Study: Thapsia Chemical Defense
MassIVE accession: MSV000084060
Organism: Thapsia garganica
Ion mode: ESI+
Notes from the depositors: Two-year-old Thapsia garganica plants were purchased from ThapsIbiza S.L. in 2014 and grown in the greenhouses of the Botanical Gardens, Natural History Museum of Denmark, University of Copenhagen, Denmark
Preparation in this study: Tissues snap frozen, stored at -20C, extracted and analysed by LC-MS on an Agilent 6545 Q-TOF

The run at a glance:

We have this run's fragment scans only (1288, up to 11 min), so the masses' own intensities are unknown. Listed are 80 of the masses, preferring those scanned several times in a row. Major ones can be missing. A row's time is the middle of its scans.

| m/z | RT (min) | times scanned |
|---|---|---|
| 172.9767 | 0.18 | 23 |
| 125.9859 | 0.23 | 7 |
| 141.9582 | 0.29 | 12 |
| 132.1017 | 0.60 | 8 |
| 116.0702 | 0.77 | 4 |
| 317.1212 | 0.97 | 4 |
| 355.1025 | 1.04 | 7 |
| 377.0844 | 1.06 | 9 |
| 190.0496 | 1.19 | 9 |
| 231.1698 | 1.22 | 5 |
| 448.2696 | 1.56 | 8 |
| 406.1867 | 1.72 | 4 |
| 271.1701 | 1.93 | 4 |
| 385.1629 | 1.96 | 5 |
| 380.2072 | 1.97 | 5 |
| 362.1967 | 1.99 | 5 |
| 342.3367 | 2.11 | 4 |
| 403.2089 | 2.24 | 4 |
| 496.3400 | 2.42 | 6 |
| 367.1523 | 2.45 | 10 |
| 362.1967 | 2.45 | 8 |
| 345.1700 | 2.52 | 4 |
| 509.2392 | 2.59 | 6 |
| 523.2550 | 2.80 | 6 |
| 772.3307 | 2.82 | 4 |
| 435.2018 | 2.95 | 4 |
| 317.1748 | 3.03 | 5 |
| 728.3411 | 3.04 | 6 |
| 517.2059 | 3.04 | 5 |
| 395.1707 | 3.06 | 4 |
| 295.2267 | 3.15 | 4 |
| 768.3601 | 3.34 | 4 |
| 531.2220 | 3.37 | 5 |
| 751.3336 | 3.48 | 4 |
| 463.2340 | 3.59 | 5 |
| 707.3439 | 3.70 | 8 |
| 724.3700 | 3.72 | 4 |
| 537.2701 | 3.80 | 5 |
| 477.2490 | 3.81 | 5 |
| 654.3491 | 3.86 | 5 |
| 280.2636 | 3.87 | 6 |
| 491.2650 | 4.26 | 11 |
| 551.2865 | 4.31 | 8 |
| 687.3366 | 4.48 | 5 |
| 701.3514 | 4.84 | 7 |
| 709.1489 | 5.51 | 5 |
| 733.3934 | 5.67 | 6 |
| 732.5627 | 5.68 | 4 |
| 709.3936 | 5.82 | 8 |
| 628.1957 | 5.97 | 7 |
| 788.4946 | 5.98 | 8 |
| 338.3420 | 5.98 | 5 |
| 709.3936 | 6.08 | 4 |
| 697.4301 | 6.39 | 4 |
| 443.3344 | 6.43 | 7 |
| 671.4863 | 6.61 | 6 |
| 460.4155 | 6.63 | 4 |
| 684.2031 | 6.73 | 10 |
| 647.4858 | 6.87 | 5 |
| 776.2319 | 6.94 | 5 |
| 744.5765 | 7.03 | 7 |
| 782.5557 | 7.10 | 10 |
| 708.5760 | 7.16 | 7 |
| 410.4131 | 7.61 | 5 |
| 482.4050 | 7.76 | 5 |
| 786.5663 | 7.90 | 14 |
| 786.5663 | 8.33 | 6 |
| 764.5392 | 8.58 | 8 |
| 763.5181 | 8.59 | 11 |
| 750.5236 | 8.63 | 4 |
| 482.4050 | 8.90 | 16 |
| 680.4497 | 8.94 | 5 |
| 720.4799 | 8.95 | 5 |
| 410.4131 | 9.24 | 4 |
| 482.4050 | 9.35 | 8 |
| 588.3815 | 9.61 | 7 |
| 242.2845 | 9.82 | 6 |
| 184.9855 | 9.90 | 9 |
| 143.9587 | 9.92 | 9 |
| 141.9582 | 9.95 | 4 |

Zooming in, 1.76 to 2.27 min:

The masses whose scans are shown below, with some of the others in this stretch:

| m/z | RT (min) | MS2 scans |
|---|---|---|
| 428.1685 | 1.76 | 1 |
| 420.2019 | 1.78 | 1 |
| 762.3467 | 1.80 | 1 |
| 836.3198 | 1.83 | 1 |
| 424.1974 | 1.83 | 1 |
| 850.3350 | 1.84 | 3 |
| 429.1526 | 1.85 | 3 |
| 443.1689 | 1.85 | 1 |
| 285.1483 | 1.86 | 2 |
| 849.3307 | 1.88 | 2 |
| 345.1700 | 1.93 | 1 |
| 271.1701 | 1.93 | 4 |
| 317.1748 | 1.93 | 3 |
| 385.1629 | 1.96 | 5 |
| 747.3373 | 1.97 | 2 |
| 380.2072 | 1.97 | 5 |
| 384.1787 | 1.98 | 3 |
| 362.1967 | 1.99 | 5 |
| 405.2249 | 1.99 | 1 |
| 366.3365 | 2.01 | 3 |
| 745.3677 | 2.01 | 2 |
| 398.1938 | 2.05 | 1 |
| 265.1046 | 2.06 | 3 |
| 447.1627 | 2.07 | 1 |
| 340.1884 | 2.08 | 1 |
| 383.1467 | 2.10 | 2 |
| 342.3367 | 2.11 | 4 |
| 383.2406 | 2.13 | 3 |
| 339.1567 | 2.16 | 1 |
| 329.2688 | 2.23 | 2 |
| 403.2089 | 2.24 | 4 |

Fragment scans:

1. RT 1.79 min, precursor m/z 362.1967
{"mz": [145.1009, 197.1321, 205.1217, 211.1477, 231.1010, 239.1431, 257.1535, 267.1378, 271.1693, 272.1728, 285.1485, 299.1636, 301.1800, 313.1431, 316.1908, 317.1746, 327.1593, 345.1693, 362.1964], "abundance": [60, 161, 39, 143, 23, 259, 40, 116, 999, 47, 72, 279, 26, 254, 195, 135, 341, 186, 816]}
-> Ion formula C20H28NO5+; adduct and structure open. Confidence 0.99.
Assigned peaks:
  362.1964 precursor
  345.1693 C20H25O5+ (loss of NH3)
  327.1593 C20H23O4+ (loss of H2O + NH3)
  317.1746 C19H25O4+ (loss of CH3NO)
  316.1908 C19H26NO3+ (loss of CH2O2)
  313.1431 C19H21O4+
  299.1636 C19H23O3+ (loss of CH5NO2)
  285.1485 C18H21O3+ (loss of C2H7NO2)
  271.1693 C18H23O2+ (loss of C2H5NO3)
  267.1378 C18H19O2+
  257.1535 C17H21O2+
  239.1431 C17H19O+
  211.1477 C16H19+
  197.1321 C15H17+
  145.1009 C11H13+

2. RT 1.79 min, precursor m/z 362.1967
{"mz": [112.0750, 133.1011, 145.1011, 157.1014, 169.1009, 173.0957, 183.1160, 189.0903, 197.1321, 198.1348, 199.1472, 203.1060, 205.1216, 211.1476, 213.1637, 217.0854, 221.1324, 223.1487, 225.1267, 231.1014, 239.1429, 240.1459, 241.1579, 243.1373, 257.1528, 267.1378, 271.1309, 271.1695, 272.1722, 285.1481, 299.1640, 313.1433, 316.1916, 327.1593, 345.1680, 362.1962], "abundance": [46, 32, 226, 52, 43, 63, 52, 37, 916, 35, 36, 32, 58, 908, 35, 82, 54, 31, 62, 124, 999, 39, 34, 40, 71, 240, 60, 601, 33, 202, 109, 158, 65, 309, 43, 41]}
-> Ion formula C20H28NO5+; adduct and structure open. Confidence 0.99.
Assigned peaks:
  362.1962 precursor
  345.1680 C20H25O5+ (loss of NH3)
  327.1593 C20H23O4+ (loss of H2O + NH3)
  313.1433 C19H21O4+
  299.1640 C19H23O3+ (loss of CH5NO2)
  285.1481 C18H21O3+ (loss of C2H7NO2)
  271.1695 C18H23O2+ (loss of C2H5NO3)
  271.1309 C17H19O3+ (loss of C3H9NO2)
  267.1378 C18H19O2+
  257.1528 C17H21O2+
  243.1373 C16H19O2+
  239.1429 C17H19O+
  231.1014 C14H15O3+
  225.1267 C16H17O+
  221.1324 C17H17+
  217.0854 C13H13O3+
  211.1476 C16H19+
  205.1216 C13H17O2+
  197.1321 C15H17+
  183.1160 C14H15+
  173.0957 C12H13O+
  169.1009 C13H13+
  157.1014 C12H13+
  145.1011 C11H13+
  112.0750 C6H10NO+

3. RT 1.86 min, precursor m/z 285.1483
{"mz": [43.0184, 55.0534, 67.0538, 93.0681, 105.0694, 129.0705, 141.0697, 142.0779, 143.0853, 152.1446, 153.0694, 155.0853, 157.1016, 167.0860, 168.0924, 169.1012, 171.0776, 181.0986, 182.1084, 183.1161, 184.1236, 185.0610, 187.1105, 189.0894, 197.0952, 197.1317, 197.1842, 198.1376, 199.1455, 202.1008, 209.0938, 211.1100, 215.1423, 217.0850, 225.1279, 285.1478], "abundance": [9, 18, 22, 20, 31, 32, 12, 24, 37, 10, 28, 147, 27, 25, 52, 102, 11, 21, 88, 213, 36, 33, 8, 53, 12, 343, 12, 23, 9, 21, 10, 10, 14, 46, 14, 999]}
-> Ion formula C18H21O3+; adduct and structure open. Confidence 0.99.
Assigned peaks:
  285.1478 precursor
  217.0850 C13H13O3+ (loss of C5H8)
  197.1317 C15H17+ (loss of C3H4O3)
  189.0894 C12H13O2+ (loss of C6H8O)
  184.1236 C14H16+•
  183.1161 C14H15+
  182.1084 C14H14+•
  169.1012 C13H13+
  168.0924 C13H12+•
  155.0853 C12H11+
  153.0694 C12H9+
  143.0853 C11H11+
  105.0694 C8H9+
  67.0538 C5H7+
  55.0534 C4H7+

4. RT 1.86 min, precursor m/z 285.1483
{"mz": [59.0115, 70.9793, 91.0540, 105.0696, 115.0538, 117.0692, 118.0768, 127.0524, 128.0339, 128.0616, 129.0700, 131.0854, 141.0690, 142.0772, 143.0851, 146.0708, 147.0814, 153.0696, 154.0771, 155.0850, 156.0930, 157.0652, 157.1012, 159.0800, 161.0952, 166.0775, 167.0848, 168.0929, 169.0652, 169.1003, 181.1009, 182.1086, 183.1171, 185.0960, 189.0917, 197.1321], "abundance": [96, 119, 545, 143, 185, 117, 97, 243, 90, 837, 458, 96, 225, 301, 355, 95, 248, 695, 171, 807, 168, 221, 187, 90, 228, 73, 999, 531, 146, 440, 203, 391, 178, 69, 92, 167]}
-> Ion formula C18H21O3+; adduct and structure open. Confidence 0.99.
Assigned peaks:
  197.1321 C15H17+ (loss of C3H4O3)
  185.0960 C13H13O+
  183.1171 C14H15+
  182.1086 C14H14+•
  181.1009 C14H13+
  169.1003 C13H13+
  168.0929 C13H12+•
  167.0848 C13H11+
  161.0952 C11H13O+
  159.0800 C11H11O+
  157.1012 C12H13+
  156.0930 C12H12+•
  155.0850 C12H11+
  154.0771 C12H10+•
  153.0696 C12H9+
  143.0851 C11H11+
  142.0772 C11H10+•
  141.0690 C11H9+
  131.0854 C10H11+
  129.0700 C10H9+
  128.0616 C10H8+•
  117.0692 C9H9+
  115.0538 C9H7+
  105.0696 C8H9+
  91.0540 C7H7+
  59.0115 C2H3O2+

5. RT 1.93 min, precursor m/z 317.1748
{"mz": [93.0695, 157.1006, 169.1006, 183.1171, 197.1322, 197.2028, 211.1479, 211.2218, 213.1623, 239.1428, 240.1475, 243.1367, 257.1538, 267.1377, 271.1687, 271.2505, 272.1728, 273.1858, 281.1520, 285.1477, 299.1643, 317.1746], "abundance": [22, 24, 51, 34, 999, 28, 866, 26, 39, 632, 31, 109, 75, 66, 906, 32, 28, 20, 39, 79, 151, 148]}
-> Ion formula C19H25O4+; adduct and structure open. Confidence 1.00.
Assigned peaks:
  317.1746 precursor
  299.1643 C19H23O3+ (loss of H2O)
  285.1477 C18H21O3+ (loss of CH4O)
  271.1687 C18H23O2+ (loss of CH2O2)
  267.1377 C18H19O2+
  257.1538 C17H21O2+ (loss of C2H4O2)
  243.1367 C16H19O2+ (loss of C3H6O2)
  239.1428 C17H19O+ (loss of C2H6O3)
  211.1479 C16H19+
  197.1322 C15H17+
  169.1006 C13H13+

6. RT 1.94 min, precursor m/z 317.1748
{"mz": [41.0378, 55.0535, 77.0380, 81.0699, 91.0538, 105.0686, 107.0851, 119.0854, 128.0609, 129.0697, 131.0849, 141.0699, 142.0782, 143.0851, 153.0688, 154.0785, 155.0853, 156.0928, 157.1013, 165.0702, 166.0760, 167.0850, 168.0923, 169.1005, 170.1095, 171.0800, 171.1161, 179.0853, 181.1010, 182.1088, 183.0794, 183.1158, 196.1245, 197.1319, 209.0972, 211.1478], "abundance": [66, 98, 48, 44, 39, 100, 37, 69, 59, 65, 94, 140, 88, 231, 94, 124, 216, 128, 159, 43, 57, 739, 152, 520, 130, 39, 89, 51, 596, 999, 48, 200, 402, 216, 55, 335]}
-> Ion formula C19H25O4+; adduct and structure open. Confidence 0.99.
Assigned peaks:
  211.1478 C16H19+
  197.1319 C15H17+
  196.1245 C15H16+•
  183.1158 C14H15+
  183.0794 C13H11O+
  182.1088 C14H14+•
  181.1010 C14H13+
  171.1161 C13H15+
  169.1005 C13H13+
  168.0923 C13H12+•
  167.0850 C13H11+
  165.0702 C13H9+
  157.1013 C12H13+
  156.0928 C12H12+•
  155.0853 C12H11+
  153.0688 C12H9+
  143.0851 C11H11+
  141.0699 C11H9+
  131.0849 C10H11+
  129.0697 C10H9+
  119.0854 C9H11+
  105.0686 C8H9+
  81.0699 C6H9+
  77.0380 C6H5+
  55.0535 C4H7+
  41.0378 C3H5+

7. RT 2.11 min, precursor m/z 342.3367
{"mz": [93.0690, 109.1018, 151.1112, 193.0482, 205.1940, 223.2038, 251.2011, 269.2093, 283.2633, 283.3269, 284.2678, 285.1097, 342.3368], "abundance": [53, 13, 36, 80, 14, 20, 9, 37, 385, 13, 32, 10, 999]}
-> [M]+ of C21H44NO2; a weak lead is hexadecanoylcholine, CCCCCCCCCCCCCCCC(=O)OCC[N+](C)(C)C or something close to it. Confidence 0.63.
Assigned peaks:
  342.3368 precursor
  283.2633 C18H35O2+ (loss of C3H9N)
  151.1112 C10H15O+
  93.0690 C7H9+

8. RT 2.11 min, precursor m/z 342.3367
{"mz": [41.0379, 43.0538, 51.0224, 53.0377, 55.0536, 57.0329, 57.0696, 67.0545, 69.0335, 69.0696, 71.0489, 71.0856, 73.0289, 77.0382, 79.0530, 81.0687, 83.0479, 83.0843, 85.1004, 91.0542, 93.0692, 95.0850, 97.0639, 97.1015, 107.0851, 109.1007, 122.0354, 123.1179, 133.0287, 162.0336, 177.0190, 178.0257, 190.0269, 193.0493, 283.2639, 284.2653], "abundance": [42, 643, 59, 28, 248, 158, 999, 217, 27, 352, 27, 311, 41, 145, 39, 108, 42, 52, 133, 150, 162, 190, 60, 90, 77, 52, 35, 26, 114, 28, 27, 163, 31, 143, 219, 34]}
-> [M]+ of C21H44NO2; a weak lead is hexadecanoylcholine, CCCCCCCCCCCCCCCC(=O)OCC[N+](C)(C)C or something close to it. Confidence 0.54.
Assigned peaks:
  109.1007 C8H13+
  107.0851 C8H11+
  97.1015 C7H13+
  97.0639 C6H9O+
  95.0850 C7H11+
  93.0692 C7H9+
  91.0542 C7H7+
  85.1004 C6H13+
  83.0843 C6H11+
  83.0479 C5H7O+
  81.0687 C6H9+
  77.0382 C6H5+
  73.0289 C3H5O2+
  71.0856 C5H11+
  69.0696 C5H9+
  67.0545 C5H7+
  57.0696 C4H9+
  57.0329 C3H5O+
  55.0536 C4H7+
  51.0224 C4H3+
  43.0538 C3H7+
  41.0379 C3H5+

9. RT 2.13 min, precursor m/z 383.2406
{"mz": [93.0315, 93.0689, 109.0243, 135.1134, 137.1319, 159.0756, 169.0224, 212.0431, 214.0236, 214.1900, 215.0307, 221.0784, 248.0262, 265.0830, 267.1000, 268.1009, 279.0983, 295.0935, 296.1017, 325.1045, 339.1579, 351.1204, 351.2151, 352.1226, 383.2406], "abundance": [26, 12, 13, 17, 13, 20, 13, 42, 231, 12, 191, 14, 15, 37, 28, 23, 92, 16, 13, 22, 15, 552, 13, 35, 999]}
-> Ion formula C19H36NaO6+; adduct and structure open. Another ion of the same compound would help confirm this.

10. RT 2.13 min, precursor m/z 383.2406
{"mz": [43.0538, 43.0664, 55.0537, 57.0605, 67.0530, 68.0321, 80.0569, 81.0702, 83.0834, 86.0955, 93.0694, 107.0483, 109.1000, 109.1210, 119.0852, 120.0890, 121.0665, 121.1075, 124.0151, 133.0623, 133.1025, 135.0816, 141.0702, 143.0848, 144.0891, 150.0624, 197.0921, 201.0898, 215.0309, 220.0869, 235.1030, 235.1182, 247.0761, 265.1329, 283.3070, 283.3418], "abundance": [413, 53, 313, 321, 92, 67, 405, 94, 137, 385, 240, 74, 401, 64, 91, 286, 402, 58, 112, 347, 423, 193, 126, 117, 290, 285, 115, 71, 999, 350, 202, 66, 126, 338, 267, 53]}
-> Fragments with one fitting formula: 143.0848 C11H11+, 141.0702 C11H9+, 119.0852 C9H11+, 109.1000 C8H13+, 93.0694 C7H9+, 86.0955 C5H12N+, 81.0702 C6H9+, 55.0537 C4H7+, 43.0538 C3H7+. Possible markers: 86.0955 (leucine or isoleucine immonium). No formula scored well. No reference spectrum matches.

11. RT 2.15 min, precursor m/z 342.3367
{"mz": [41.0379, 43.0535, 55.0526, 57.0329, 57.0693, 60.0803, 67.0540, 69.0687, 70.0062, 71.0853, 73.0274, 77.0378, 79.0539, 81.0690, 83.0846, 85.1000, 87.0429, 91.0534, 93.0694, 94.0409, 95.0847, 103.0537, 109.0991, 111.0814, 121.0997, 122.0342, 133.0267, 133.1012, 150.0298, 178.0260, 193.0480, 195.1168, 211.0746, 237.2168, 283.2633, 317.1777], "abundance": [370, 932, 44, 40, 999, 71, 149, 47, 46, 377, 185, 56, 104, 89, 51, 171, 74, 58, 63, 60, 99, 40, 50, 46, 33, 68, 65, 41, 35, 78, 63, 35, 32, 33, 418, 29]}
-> [M]+ of C21H44NO2; a weak lead is hexadecanoylcholine, CCCCCCCCCCCCCCCC(=O)OCC[N+](C)(C)C or something close to it. Confidence 0.54.
Assigned peaks:
  283.2633 C18H35O2+ (loss of C3H9N)
  133.1012 C10H13+
  95.0847 C7H11+
  93.0694 C7H9+
  91.0534 C7H7+
  87.0429 C4H7O2+
  85.1000 C6H13+
  83.0846 C6H11+
  81.0690 C6H9+
  79.0539 C6H7+
  77.0378 C6H5+
  73.0274 C3H5O2+
  71.0853 C5H11+
  69.0687 C5H9+
  67.0540 C5H7+
  60.0803 C3H10N+
  57.0693 C4H9+
  57.0329 C3H5O+
  43.0535 C3H7+
  41.0379 C3H5+

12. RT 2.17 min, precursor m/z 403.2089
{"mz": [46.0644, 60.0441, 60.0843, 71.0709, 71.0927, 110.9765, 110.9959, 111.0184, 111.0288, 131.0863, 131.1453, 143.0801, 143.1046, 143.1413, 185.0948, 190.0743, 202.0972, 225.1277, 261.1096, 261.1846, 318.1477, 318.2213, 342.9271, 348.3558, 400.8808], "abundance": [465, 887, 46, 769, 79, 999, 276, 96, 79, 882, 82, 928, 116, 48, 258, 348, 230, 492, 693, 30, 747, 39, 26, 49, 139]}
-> Fragments with one fitting formula: 143.0801 C6H11N2O2+, 111.0184 C4H3N2O2+, 60.0441 C2H6NO+, 46.0644 C2H8N+. No formula scored well. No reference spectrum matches.

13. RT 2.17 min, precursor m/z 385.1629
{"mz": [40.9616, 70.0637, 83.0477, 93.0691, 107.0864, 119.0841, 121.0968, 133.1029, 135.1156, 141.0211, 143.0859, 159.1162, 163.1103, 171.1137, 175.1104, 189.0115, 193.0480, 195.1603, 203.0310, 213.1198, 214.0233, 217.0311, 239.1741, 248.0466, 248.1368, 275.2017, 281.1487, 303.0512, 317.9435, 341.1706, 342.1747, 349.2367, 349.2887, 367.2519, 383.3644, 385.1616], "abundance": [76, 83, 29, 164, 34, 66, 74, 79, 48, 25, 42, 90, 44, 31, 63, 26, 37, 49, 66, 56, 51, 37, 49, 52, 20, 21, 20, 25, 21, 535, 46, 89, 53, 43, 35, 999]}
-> Mass differences fit CO2 to 341.1706. Fragments with one fitting formula: 159.1162 C12H15+, 143.0859 C11H11+, 135.1156 C10H15+, 93.0691 C7H9+. No formula scored well. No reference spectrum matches.

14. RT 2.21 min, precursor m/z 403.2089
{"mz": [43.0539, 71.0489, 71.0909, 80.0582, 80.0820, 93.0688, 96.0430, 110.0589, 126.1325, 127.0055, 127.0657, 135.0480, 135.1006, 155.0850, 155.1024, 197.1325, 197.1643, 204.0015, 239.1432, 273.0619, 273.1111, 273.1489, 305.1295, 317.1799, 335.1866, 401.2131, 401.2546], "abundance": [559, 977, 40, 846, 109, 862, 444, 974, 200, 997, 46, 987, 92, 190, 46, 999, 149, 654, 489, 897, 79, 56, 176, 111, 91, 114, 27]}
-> Fragments with one fitting formula: 155.0850 C12H11+, 135.1006 C6H15O3+, 93.0688 C7H9+, 43.0539 C3H7+. No formula scored well. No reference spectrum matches.

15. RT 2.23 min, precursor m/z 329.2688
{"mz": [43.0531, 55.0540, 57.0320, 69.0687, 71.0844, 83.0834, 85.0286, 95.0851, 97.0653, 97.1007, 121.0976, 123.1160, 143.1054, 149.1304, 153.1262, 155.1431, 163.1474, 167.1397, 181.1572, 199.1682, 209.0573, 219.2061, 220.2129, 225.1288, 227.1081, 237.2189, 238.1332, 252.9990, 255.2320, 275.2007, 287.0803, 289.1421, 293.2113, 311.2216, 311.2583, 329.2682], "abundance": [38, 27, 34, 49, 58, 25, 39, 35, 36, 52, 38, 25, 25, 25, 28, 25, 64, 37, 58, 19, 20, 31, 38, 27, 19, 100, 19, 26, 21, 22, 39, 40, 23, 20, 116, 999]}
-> A weak lead: MG 16:1, C19H36O4, [M+H]+. Confidence 0.54.
Assigned peaks:
  329.2682 precursor
  311.2583 C19H35O3+ (loss of H2O)
  255.2320 C16H31O2+ (loss of C3H6O2)
  237.2189 C16H29O+ (loss of C3H8O3)
  199.1682 C12H23O2+
  181.1572 C12H21O+
  163.1474 C12H19+
  155.1431 C10H19O+
  153.1262 C10H17O+
  143.1054 C8H15O2+
  123.1160 C9H15+
  97.1007 C7H13+
  97.0653 C6H9O+
  95.0851 C7H11+
  85.0286 C4H5O2+
  71.0844 C5H11+
  69.0687 C5H9+
  55.0540 C4H7+
  43.0531 C3H7+

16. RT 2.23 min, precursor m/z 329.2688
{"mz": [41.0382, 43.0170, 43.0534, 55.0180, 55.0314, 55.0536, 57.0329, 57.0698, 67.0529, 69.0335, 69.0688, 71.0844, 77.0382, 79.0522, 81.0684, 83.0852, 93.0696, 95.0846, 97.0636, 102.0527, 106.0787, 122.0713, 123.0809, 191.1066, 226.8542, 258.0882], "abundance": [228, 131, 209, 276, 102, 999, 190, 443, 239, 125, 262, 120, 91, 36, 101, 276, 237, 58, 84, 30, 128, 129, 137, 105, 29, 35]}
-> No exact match. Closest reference: Dihexyl nonanedioate, CCCCCCOC(=O)CCCCCCCC(=O)OCCCCCC ([M+H]+ 357.2999), shifted by -28.0313 (-C2H4). (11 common, 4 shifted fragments) That gives C19H36O4 ([M+H]+). The formula is firmer than the structure.
Assigned peaks:
  97.0636 C6H9O+
  93.0696 C7H9+
  83.0852 C6H11+
  69.0688 C5H9+
  69.0335 C4H5O+
  67.0529 C5H7+
  57.0698 C4H9+
  57.0329 C3H5O+
  55.0536 C4H7+
  55.0180 C3H3O+
  43.0534 C3H7+
  43.0170 C2H3O+
  41.0382 C3H5+

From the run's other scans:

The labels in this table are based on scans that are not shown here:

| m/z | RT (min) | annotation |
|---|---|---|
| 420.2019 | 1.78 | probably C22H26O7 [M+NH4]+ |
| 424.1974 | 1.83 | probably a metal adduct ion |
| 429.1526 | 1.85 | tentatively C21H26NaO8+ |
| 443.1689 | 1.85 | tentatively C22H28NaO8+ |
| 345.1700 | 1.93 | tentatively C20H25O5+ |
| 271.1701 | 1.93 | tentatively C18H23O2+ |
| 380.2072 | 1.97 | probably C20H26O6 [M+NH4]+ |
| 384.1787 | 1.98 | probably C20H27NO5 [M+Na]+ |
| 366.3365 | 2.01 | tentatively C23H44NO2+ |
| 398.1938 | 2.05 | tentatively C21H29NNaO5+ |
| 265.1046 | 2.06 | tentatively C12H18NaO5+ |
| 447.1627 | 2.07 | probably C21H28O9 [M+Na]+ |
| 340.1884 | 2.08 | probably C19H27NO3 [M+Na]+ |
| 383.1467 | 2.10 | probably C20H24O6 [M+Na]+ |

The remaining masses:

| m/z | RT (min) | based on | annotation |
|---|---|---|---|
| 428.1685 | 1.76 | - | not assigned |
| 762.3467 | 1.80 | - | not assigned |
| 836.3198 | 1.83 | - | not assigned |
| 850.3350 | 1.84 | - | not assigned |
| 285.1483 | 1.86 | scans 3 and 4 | C18H21O3+ |
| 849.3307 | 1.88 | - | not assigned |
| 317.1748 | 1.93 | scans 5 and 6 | C19H25O4+ |
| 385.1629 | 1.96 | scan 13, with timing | probably [M+Na]+ of the molecule that gives 380.2072 (C20H26O6) |
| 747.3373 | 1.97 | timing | probably [2M+Na]+ of the molecule that gives 380.2072 (C20H26O6) |
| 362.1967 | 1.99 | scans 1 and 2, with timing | probably [M+H]+ of the molecule that gives 384.1787 (C20H27NO5) |
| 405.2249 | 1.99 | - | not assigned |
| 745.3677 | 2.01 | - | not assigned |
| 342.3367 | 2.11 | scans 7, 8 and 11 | tentatively hexadecanoylcholine or an isomer, C21H44NO2 [M]+ |
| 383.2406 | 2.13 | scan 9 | probably C19H36NaO6+ |
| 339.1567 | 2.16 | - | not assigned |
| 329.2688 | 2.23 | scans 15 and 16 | tentatively MG 16:1, C19H36O4 [M+H]+ |
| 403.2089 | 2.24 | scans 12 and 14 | not assigned |

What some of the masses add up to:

- At 1.97 min, 3 masses probably come from one molecule, C20H26O6: 380.2072 [M+NH4]+, 385.1629 [M+Na]+ and 747.3373 [2M+Na]+.
- At 1.98 min, 2 masses probably come from one molecule, C20H27NO5: 384.1787 [M+Na]+ and 362.1967 [M+H]+.